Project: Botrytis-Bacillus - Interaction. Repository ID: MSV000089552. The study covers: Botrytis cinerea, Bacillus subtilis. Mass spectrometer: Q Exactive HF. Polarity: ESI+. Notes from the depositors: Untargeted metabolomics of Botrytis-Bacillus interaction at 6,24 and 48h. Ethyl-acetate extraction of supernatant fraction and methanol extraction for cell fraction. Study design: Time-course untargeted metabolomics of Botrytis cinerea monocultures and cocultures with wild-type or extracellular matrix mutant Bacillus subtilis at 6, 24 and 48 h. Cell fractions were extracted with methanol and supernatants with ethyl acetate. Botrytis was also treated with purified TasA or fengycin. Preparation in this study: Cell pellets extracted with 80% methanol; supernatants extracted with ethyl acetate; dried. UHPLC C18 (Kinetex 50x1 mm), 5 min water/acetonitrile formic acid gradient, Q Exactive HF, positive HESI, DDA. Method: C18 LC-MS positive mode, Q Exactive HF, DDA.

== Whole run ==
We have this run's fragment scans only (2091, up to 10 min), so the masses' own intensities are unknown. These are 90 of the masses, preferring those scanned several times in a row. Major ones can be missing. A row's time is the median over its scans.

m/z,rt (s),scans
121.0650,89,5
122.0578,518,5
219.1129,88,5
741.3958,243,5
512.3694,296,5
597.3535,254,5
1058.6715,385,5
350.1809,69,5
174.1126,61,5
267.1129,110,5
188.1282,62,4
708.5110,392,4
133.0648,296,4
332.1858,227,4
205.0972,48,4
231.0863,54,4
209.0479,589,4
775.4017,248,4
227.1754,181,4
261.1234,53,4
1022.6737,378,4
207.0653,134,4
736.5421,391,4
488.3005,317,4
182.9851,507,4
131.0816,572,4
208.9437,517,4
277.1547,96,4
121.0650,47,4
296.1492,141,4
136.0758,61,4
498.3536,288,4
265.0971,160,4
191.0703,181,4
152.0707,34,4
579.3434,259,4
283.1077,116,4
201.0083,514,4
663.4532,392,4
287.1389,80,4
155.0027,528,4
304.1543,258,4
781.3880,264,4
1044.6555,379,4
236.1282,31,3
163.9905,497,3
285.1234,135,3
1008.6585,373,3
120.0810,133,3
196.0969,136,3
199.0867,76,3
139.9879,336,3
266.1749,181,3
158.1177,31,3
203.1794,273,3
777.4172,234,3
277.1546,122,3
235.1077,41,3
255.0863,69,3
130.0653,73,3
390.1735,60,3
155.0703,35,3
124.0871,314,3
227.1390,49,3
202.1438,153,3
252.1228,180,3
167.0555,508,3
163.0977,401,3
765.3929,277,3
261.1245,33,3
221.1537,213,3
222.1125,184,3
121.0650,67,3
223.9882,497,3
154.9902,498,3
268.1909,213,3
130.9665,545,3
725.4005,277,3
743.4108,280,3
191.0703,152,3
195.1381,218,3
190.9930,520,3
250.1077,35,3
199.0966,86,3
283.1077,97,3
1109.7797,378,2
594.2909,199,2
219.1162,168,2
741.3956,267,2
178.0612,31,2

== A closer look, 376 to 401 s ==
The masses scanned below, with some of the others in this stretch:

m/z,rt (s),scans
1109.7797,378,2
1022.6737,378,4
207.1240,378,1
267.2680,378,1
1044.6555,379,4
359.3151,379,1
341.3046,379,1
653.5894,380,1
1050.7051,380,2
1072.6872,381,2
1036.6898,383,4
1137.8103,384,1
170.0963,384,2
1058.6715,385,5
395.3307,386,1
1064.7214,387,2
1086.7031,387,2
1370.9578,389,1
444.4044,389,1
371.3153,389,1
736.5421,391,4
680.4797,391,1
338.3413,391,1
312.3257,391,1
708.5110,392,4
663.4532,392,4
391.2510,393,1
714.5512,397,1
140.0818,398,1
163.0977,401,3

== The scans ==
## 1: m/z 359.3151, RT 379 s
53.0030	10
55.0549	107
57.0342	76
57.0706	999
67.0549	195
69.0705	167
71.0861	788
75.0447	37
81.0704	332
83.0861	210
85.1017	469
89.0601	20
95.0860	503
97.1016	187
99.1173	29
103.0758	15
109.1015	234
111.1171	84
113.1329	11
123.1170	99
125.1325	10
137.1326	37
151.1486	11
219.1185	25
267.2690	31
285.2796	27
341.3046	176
C21H42O4, seen as [M+H]+: MG 18:0. The spectrum gives chain length, not branching or attachment site. (monoacylglycerol).
Peaks:
341.3046 C21H41O3+ (loss of H2O)
137.1326 C10H17+
123.1170 C9H15+
111.1171 C8H15+
109.1015 C8H13+
99.1173 C7H15+
97.1016 C7H13+
95.0860 C7H11+
85.1017 C6H13+
83.0861 C6H11+
81.0704 C6H9+
75.0447 C3H7O2+
71.0861 C5H11+
69.0705 C5H9+
67.0549 C5H7+
57.0706 C4H9+
57.0342 C3H5O+
55.0549 C4H7+
53.0030 C3HO+

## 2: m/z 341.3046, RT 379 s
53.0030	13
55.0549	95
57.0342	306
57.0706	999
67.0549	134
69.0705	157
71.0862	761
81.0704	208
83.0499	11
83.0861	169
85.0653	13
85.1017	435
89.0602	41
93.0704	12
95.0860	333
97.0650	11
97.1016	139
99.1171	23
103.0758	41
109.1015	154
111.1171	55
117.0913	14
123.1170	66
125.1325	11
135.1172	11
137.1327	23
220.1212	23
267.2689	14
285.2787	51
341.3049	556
Appears at about the same time as scan 1, and together they fit one molecule, C21H42O4, as [M+H]+ there and [M+H-H2O]+ here. That would make the ion C21H41O3+.
Peaks:
341.3049 precursor
285.2787 C18H37O2+ (loss of C3H4O)
123.1170 C9H15+
111.1171 C8H15+
109.1015 C8H13+
103.0758 C5H11O2+
97.1016 C7H13+
95.0860 C7H11+
85.1017 C6H13+
83.0861 C6H11+
81.0704 C6H9+
71.0862 C5H11+
69.0705 C5H9+
67.0549 C5H7+
57.0706 C4H9+
57.0342 C3H5O+
55.0549 C4H7+

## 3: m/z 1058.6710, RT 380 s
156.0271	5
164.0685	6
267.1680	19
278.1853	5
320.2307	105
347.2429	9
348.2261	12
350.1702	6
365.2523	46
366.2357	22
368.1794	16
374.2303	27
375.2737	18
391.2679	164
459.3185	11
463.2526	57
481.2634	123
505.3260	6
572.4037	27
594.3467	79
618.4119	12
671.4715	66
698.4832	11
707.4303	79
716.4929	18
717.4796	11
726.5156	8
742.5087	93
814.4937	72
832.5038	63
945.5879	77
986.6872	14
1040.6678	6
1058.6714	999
Likely formula C53H93N7O13 ([M+Na]+, ion C53H93N7NaO13+). (p = 0.99). Likely class: Peptidomimetics.
Peaks:
1058.6714 precursor
986.6872 C51H93N7NaO10+ (loss of C2O3)
945.5879 C47H82N6NaO12+ (loss of C6H11NO)
267.1680 C12H24N2NaO3+

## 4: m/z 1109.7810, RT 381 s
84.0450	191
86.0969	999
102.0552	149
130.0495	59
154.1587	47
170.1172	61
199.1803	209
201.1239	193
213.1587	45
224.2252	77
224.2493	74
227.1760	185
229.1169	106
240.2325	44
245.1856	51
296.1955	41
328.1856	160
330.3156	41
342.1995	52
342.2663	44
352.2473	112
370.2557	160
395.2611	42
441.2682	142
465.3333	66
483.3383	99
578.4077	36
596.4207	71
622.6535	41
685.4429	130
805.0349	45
Likely formula C57H101N7O13 ([M+NH4]+, ion C57H105N8O13+). (p = 0.87). Likely class: Peptidomimetics.
Peaks:
685.4429 C39H61N2O8+
441.2682 C16H37N6O8+
395.2611 C15H35N6O6+
342.2663 C20H32N5+
342.1995 C11H28N5O7+
330.3156 C23H40N+
245.1856 C12H25N2O3+
240.2325 C15H30NO+
227.1760 C12H23N2O2+
201.1239 C9H17N2O3+
199.1803 C11H23N2O+
170.1172 C9H16NO2+
154.1587 C10H20N+
130.0495 C5H8NO3+
102.0552 C4H8NO2+
86.0969 C5H12N+
84.0450 C4H6NO+

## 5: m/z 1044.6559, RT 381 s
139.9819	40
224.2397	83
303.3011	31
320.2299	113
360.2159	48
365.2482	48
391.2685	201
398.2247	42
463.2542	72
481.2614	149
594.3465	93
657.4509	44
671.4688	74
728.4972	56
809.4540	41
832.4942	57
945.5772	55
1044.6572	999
Likely formula C52H91N7O13 ([M+Na]+, ion C52H91N7NaO13+). (p = 0.94). Likely class: Peptidomimetics.
Structure candidates for C52H91N7O13 [M+Na]+, most likely first:
0.07 CCC(C)CCCCCCCC1CC(=O)NC(CCC(=O)O)C(=O)NC(CC(C)C)C(=O)NC(CC(C)C)C(=O)NC(C(C)C)C(=O)NC(CC(=O)O)C(=O)NC(CC(C)C)C(=O)NC(CC(C)C)C(=O)O1
0.05 CCC(C)C1NC(=O)C(CC(C)C)NC(=O)C(CC(=O)O)NC(=O)C(C(C)C)NC(=O)C(CC(C)C)NC(=O)C(CC(C)C)NC(=O)C(CCC(=O)O)NC(=O)CC(CCCCCCCCC(C)C)OC1=O
0.04 Surfactin B, CC(C)CCCCCCCCC1CC(=O)NC(CCC(=O)O)C(=O)NC(CC(C)C)C(=O)NC(CC(C)C)C(=O)NC(C(C)C)C(=O)NC(CC(=O)O)C(=O)NC(CC(C)C)C(=O)NC(CC(C)C)C(=O)O1
0.03 CC(C)CCCCCCCCCC1CC(=O)NC(CC(=O)O)C(=O)NC(CC(C)C)C(=O)NC(CC(C)C)C(=O)NC(C(C)C)C(=O)NC(C(C)C)C(=O)NC(CCC(=O)O)C(=O)NC(CC(C)C)C(=O)O1
0.81 other
Peaks:
1044.6572 precursor
945.5772 C48H82N4NaO13+ (loss of C4H9N3)
365.2482 C25H33O2+
320.2299 C13H30N5O4+
303.3011 C17H39N2O2+

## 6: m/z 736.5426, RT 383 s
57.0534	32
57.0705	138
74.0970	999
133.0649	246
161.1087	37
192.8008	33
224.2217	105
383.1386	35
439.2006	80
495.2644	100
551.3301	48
Best ion formula, uncertain: C51H71NNaO+. A better scan would help confirm this. (p = 0.75).
Peaks:
551.3301 C39H44NaO+ (loss of C12H27N)
133.0649 C9H9O+
74.0970 C4H12N+
57.0705 C4H9+

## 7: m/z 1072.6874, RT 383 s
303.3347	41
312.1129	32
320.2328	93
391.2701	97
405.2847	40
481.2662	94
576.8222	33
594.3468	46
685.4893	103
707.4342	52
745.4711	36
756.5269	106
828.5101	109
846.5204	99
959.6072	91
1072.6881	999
[M+Na]+ of C54H95N7O13; probably Surfactin D, CC(C)CCCCCCCCCCC1CC(=O)NC(CCC(=O)O)C(=O)NC(CC(C)C)C(=O)NC(CC(C)C)C(=O)NC(C(C)C)C(=O)NC(CC(=O)O)C(=O)NC(CC(C)C)C(=O)NC(CC(C)C)C(=O)O1 or a near isomer. (p = 0.88). Likely class: Peptidomimetics.
Structure candidates for C54H95N7O13 [M+Na]+, most likely first:
0.33 Surfactin D, CC(C)CCCCCCCCCCC1CC(=O)NC(CCC(=O)O)C(=O)NC(CC(C)C)C(=O)NC(CC(C)C)C(=O)NC(C(C)C)C(=O)NC(CC(=O)O)C(=O)NC(CC(C)C)C(=O)NC(CC(C)C)C(=O)O1
0.09 CCC(C)CCCCCCCCC1CC(=O)NC(CCC(=O)OC)C(=O)NC(CC(C)C)C(=O)NC(CC(C)C)C(=O)NC(C(C)C)C(=O)NC(CC(=O)O)C(=O)NC(CC(C)C)C(=O)NC(CC(C)C)C(=O)O1
0.07 CCCC1NC(=O)C(CCC(=O)O)NC(=O)CC(CCCCCCCCCCCC(C)C)OC(=O)C(C(C)C)NC(=O)C(CC(C)C)NC(=O)C(CC(=O)O)NC(=O)C(CC(C)C)NC(=O)C(CC(C)C)NC1=O
0.04 CCC(C)C1NC(=O)C(CC(C)C)NC(=O)C(CC(=O)O)NC(=O)C(C(C)C)NC(=O)C(CC(C)C)NC(=O)C(CC(C)C)NC(=O)C(CCC(=O)O)NC(=O)CC(CCCCCCCCCCC(C)C)OC1=O (in silico)
0.04 CCC(C)CCCCCCCCC1CC(=O)NC(CCC(=O)OC)C(=O)NC(CC(C)C)C(=O)NC(CC(C)C)C(=O)NC(C(C)C)C(=O)NC(CC(=O)O)C(=O)NC(CC(C)C)C(=O)NC(C(C)CC)C(=O)O1
0.43 other

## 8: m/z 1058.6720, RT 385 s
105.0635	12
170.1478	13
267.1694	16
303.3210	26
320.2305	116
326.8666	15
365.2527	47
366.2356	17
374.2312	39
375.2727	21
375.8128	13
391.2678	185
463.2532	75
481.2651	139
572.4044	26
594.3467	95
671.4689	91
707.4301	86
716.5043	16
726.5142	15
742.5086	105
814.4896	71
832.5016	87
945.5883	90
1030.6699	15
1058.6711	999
Likely formula C53H93N7O13 ([M+Na]+, ion C53H93N7NaO13+). (p = 0.98). Likely class: Peptidomimetics.
Peaks:
1058.6711 precursor
945.5883 C47H82N6NaO12+ (loss of C6H11NO)
814.4896 C36H69N7NaO12+

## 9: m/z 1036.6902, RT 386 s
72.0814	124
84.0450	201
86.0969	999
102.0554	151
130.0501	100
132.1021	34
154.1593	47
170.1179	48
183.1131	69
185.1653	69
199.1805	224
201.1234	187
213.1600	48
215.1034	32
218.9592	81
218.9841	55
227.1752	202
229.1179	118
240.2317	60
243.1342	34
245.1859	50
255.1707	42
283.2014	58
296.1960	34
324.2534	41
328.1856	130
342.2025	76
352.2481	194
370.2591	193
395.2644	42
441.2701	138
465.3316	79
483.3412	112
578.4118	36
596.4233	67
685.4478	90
Likely formula C53H93N7O13 ([M+H]+, ion C53H94N7O13+). (p = 1.00). Likely class: Peptidomimetics.
Peaks:
685.4478 C32H65N2O13+
596.4233 C27H58N5O9+
395.2644 C19H39O8+
370.2591 C20H36NO5+
352.2481 C20H34NO4+
342.2025 C16H28N3O5+
324.2534 C19H34NO3+
283.2014 C15H27N2O3+
255.1707 C13H23N2O3+
245.1859 C12H25N2O3+
229.1179 C10H17N2O4+
227.1752 C12H23N2O2+
213.1600 C11H21N2O2+
201.1234 C9H17N2O3+
199.1805 C11H23N2O+
185.1653 C10H21N2O+
183.1131 C9H15N2O2+
170.1179 C9H16NO2+
154.1593 C10H20N+
130.0501 C5H8NO3+
102.0554 C4H8NO2+
86.0969 C5H12N+
84.0450 C4H6NO+
72.0814 C4H10N+

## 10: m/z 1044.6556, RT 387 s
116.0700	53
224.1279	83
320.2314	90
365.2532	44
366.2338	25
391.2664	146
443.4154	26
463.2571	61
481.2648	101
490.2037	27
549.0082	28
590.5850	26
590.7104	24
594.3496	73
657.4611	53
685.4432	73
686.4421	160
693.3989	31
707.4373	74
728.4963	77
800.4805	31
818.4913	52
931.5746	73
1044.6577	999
Likely formula C52H91N7O13 ([M+Na]+, ion C52H91N7NaO13+). (p = 0.89). Likely class: Peptidomimetics.
Structure candidates for C52H91N7O13 [M+Na]+, most likely first:
0.06 Surfactin, CCCCCCCCCCCC1CC(=O)NC(CCC(=O)O)C(=O)NC(CC(C)C)C(=O)NC(CC(C)C)C(=O)NC(C(C)C)C(=O)NC(CC(=O)O)C(=O)NC(CC(C)C)C(=O)NC(CC(C)C)C(=O)O1
0.05 CCC(C)CCCCCCCC1CC(=O)NC(CCC(=O)O)C(=O)NC(CC(C)C)C(=O)NC(CC(C)C)C(=O)NC(C(C)C)C(=O)NC(CC(=O)O)C(=O)NC(CC(C)C)C(=O)NC(CC(C)C)C(=O)O1
0.89 other
Peaks:
1044.6577 precursor
391.2664 C16H35N6O5+
320.2314 C16H31N3NaO2+
224.1279 C12H18NO3+
116.0700 C5H10NO2+

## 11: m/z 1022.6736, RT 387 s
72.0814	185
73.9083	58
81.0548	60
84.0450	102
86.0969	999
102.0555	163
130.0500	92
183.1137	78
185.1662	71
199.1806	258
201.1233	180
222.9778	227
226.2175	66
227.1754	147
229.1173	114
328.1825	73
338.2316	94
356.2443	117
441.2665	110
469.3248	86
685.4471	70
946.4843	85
Comes out with scan 5, and the two masses fit one molecule, C52H91N7O13, as [M+Na]+ there and [M+H]+ here. That would make the ion C52H92N7O13+.
Peaks:
685.4471 C32H65N2O13+
469.3248 C20H45N4O8+
229.1173 C8H15N5O3+•
227.1754 C12H23N2O2+
226.2175 C14H28NO+
201.1233 C9H17N2O3+
199.1806 C11H23N2O+
183.1137 C9H15N2O2+
130.0500 C5H8NO3+
102.0555 C4H8NO2+
86.0969 C5H12N+
84.0450 C4H6NO+
72.0814 C4H10N+

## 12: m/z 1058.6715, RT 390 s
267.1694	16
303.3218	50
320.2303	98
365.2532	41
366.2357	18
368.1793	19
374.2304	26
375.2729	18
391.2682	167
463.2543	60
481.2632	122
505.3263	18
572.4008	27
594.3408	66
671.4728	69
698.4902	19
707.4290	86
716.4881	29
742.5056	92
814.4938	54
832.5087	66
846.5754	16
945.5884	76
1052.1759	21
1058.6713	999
Likely formula C53H93N7O13 ([M+Na]+, ion C53H93N7NaO13+). (p = 0.98). Likely class: Peptidomimetics.
Peaks:
1058.6713 precursor
945.5884 C47H82N6NaO12+ (loss of C6H11NO)
707.4290 C32H64N2NaO13+

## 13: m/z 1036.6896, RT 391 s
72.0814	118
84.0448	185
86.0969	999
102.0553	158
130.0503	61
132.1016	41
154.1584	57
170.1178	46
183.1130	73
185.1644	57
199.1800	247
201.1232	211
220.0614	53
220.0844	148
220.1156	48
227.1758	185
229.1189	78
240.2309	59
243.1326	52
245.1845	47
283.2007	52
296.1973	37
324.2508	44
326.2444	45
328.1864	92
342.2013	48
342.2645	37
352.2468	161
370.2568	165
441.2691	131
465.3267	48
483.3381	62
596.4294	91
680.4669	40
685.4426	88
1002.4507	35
Likely formula C53H93N7O13 ([M+H]+, ion C53H94N7O13+). (p = 0.99). Likely class: Peptidomimetics.
Peaks:
685.4426 C39H61N2O8+
465.3267 C33H41N2+
352.2468 C16H30N7O2+
328.1864 C15H26N3O5+
326.2444 C17H32N3O3+
229.1189 C10H17N2O4+
227.1758 C12H23N2O2+
220.0844 C11H12N2O3+•
201.1232 C9H17N2O3+
199.1800 C11H23N2O+
185.1644 C10H21N2O+
183.1130 C9H15N2O2+
170.1178 C9H16NO2+
154.1584 C10H20N+
132.1016 C6H14NO2+
130.0503 C5H8NO3+
102.0553 C4H8NO2+
86.0969 C5H12N+
84.0448 C4H6NO+
72.0814 C4H10N+

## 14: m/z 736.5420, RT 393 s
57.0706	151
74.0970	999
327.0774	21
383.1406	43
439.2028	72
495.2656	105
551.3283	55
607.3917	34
Best ion formula, uncertain: C51H71NNaO+. A better scan would help confirm this. (p = 0.86).
Peaks:
551.3283 C39H44NaO+ (loss of C12H27N)
495.2656 C35H36NaO+
439.2028 C31H28NaO+
383.1406 C27H20NaO+
74.0970 C4H12N+
57.0706 C4H9+

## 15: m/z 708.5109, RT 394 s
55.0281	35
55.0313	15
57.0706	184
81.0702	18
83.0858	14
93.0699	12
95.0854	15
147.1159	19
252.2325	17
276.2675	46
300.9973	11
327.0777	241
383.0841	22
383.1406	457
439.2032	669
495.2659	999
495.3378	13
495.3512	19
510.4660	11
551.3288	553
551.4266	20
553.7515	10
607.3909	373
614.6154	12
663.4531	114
Losses from the precursor: C2H7N to 663.4531. By mass alone: 57.0706 C4H9+. Formula: undetermined. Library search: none.

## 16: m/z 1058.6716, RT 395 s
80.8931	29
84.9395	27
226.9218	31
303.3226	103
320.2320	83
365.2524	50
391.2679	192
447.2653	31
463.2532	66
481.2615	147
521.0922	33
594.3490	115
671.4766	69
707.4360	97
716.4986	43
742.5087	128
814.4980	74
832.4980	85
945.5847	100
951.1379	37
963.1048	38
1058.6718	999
Likely formula C53H93N7O13 ([M+Na]+, ion C53H93N7NaO13+). (p = 0.96). Likely class: Peptidomimetics.
Structure candidates for C53H93N7O13 [M+Na]+, most likely first:
0.18 Surfactin C, CC(C)CCCCCCCCCC1CC(O)=NC(CCC(=O)O)C(O)=NC(CC(C)C)C(O)=NC(CC(C)C)C(O)=NC(C(C)C)C(O)=NC(CC(=O)O)C(O)=NC(CC(C)C)C(O)=NC(CC(C)C)C(=O)O1
0.10 CC(C)CCCCCCCCCCC1OC(=O)C(CC(C)C)NC(=O)C(CC(C)C)NC(=O)C(CC(=O)O)NC(=O)C(C(C)C)NC(=O)C(CC(C)C)NC(=O)C(CC(C)C)NC(=O)C(CCC(=O)O)NC1=O
0.07 CCCCCCCCCCCCC1CC(=O)NC(CCC(=O)O)C(=O)NC(CC(C)C)C(=O)NC(CC(C)C)C(=O)NC(C(C)C)C(=O)NC(CC(=O)O)C(=O)NC(CC(C)C)C(=O)NC(CC(C)C)C(=O)O1
0.06 CCC(C)CCCCCCCCC1CC(O)=NC(CCC(=O)O)C(O)=NC(CC(C)C)C(O)=NC(CC(C)C)C(O)=NC(C(C)C)C(O)=NC(CC(=O)O)C(O)=NC(CC(C)C)C(O)=NC(CC(C)C)C(=O)O1
0.05 CCC(C)CCCCCCCCC1CC(=O)NC(CCC(=O)O)C(=O)NC(CC(C)C)C(=O)NC(CC(C)C)C(=O)NC(C(C)C)C(=O)NC(CC(=O)O)C(=O)NC(CC(C)C)C(=O)NC(C(C)CC)C(=O)O1
0.54 other
Peaks:
1058.6718 precursor
945.5847 C50H81N4O13+
832.4980 C44H70N3O12+
320.2320 C16H31N3NaO2+
303.3226 C15H39N6+

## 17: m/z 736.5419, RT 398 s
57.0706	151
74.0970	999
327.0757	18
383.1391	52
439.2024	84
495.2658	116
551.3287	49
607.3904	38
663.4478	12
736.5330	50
Best ion formula, uncertain: C51H71NNaO+. A better scan would help confirm this. (p = 0.76).
Peaks:
551.3287 C39H44NaO+ (loss of C12H27N)
495.2658 C35H36NaO+
439.2024 C31H28NaO+
74.0970 C4H12N+
57.0706 C4H9+

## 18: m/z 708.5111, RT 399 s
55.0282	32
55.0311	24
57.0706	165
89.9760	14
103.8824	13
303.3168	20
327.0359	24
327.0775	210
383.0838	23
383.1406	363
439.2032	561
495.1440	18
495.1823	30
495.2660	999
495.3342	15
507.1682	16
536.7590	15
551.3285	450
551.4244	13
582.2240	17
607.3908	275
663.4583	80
By mass alone: 57.0706 C4H9+. Candidate ion formulas, none certain: C44H71NO4P+, score 0.15. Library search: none.

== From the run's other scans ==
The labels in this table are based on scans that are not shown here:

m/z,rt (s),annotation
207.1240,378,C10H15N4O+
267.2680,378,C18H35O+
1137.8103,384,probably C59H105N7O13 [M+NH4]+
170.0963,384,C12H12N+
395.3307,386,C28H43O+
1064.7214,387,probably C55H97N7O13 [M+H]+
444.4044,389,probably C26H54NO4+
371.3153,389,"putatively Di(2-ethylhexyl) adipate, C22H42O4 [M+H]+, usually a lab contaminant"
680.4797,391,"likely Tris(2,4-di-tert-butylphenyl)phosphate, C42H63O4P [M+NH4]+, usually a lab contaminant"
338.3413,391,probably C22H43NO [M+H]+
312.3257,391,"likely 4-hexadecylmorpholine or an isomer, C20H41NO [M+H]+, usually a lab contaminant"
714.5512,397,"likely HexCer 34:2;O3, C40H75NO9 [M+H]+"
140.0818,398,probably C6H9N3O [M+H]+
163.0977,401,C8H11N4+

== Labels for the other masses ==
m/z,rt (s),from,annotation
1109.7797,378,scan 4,probably C57H101N7O13 [M+NH4]+
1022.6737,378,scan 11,probably C52H91N7O13 [M+H]+
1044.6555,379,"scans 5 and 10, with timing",probably [M+Na]+ of the molecule that gives 1022.6737 (C52H91N7O13)
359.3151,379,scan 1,"putatively MG 18:0, C21H42O4 [M+H]+"
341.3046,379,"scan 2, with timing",probably [M+H-H2O]+ of the molecule that gives 359.3151 (putatively MG 18:0)
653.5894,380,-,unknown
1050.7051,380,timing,probably [M+H]+ of the molecule that gives 1072.6872 (likely Surfactin D or an isomer)
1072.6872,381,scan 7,"likely Surfactin D or an isomer, C54H95N7O13 [M+Na]+"
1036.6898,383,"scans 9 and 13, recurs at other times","probably C53H93N7O13 [M+H]+ (perhaps background, or a peak's tail)"
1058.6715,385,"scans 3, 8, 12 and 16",probably C53H93N7O13 [M+Na]+
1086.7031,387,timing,probably [M+Na]+ of the molecule that gives 1064.7214 (C55H97N7O13)
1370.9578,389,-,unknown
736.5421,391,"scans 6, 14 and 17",tentatively C51H71NNaO+
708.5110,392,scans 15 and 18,unknown
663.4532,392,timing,"probably [M+H]+ of the molecule that gives 680.4797 (likely Tris(2,4-di-tert-butylphenyl)phosphate), usually a lab contaminant"
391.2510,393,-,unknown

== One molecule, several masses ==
- At 378 s, 2 masses probably come from one molecule, C52H91N7O13: 1022.6737 [M+H]+ and 1044.6555 [M+Na]+.
- At 379 s, 2 masses probably come from one molecule, putatively MG 18:0 (C21H42O4): 359.3151 [M+H]+ and 341.3046 [M+H-H2O]+.
- At 381 s, 2 masses probably come from one molecule, likely Surfactin D or an isomer (C54H95N7O13): 1072.6872 [M+Na]+ and 1050.7051 [M+H]+.
- At 387 s, 2 masses probably come from one molecule, C55H97N7O13: 1064.7214 [M+H]+ and 1086.7031 [M+Na]+.
- At 391 s, 2 masses probably come from one molecule, likely Tris(2,4-di-tert-butylphenyl)phosphate (C42H63O4P), usually a lab contaminant: 680.4797 [M+NH4]+ and 663.4532 [M+H]+.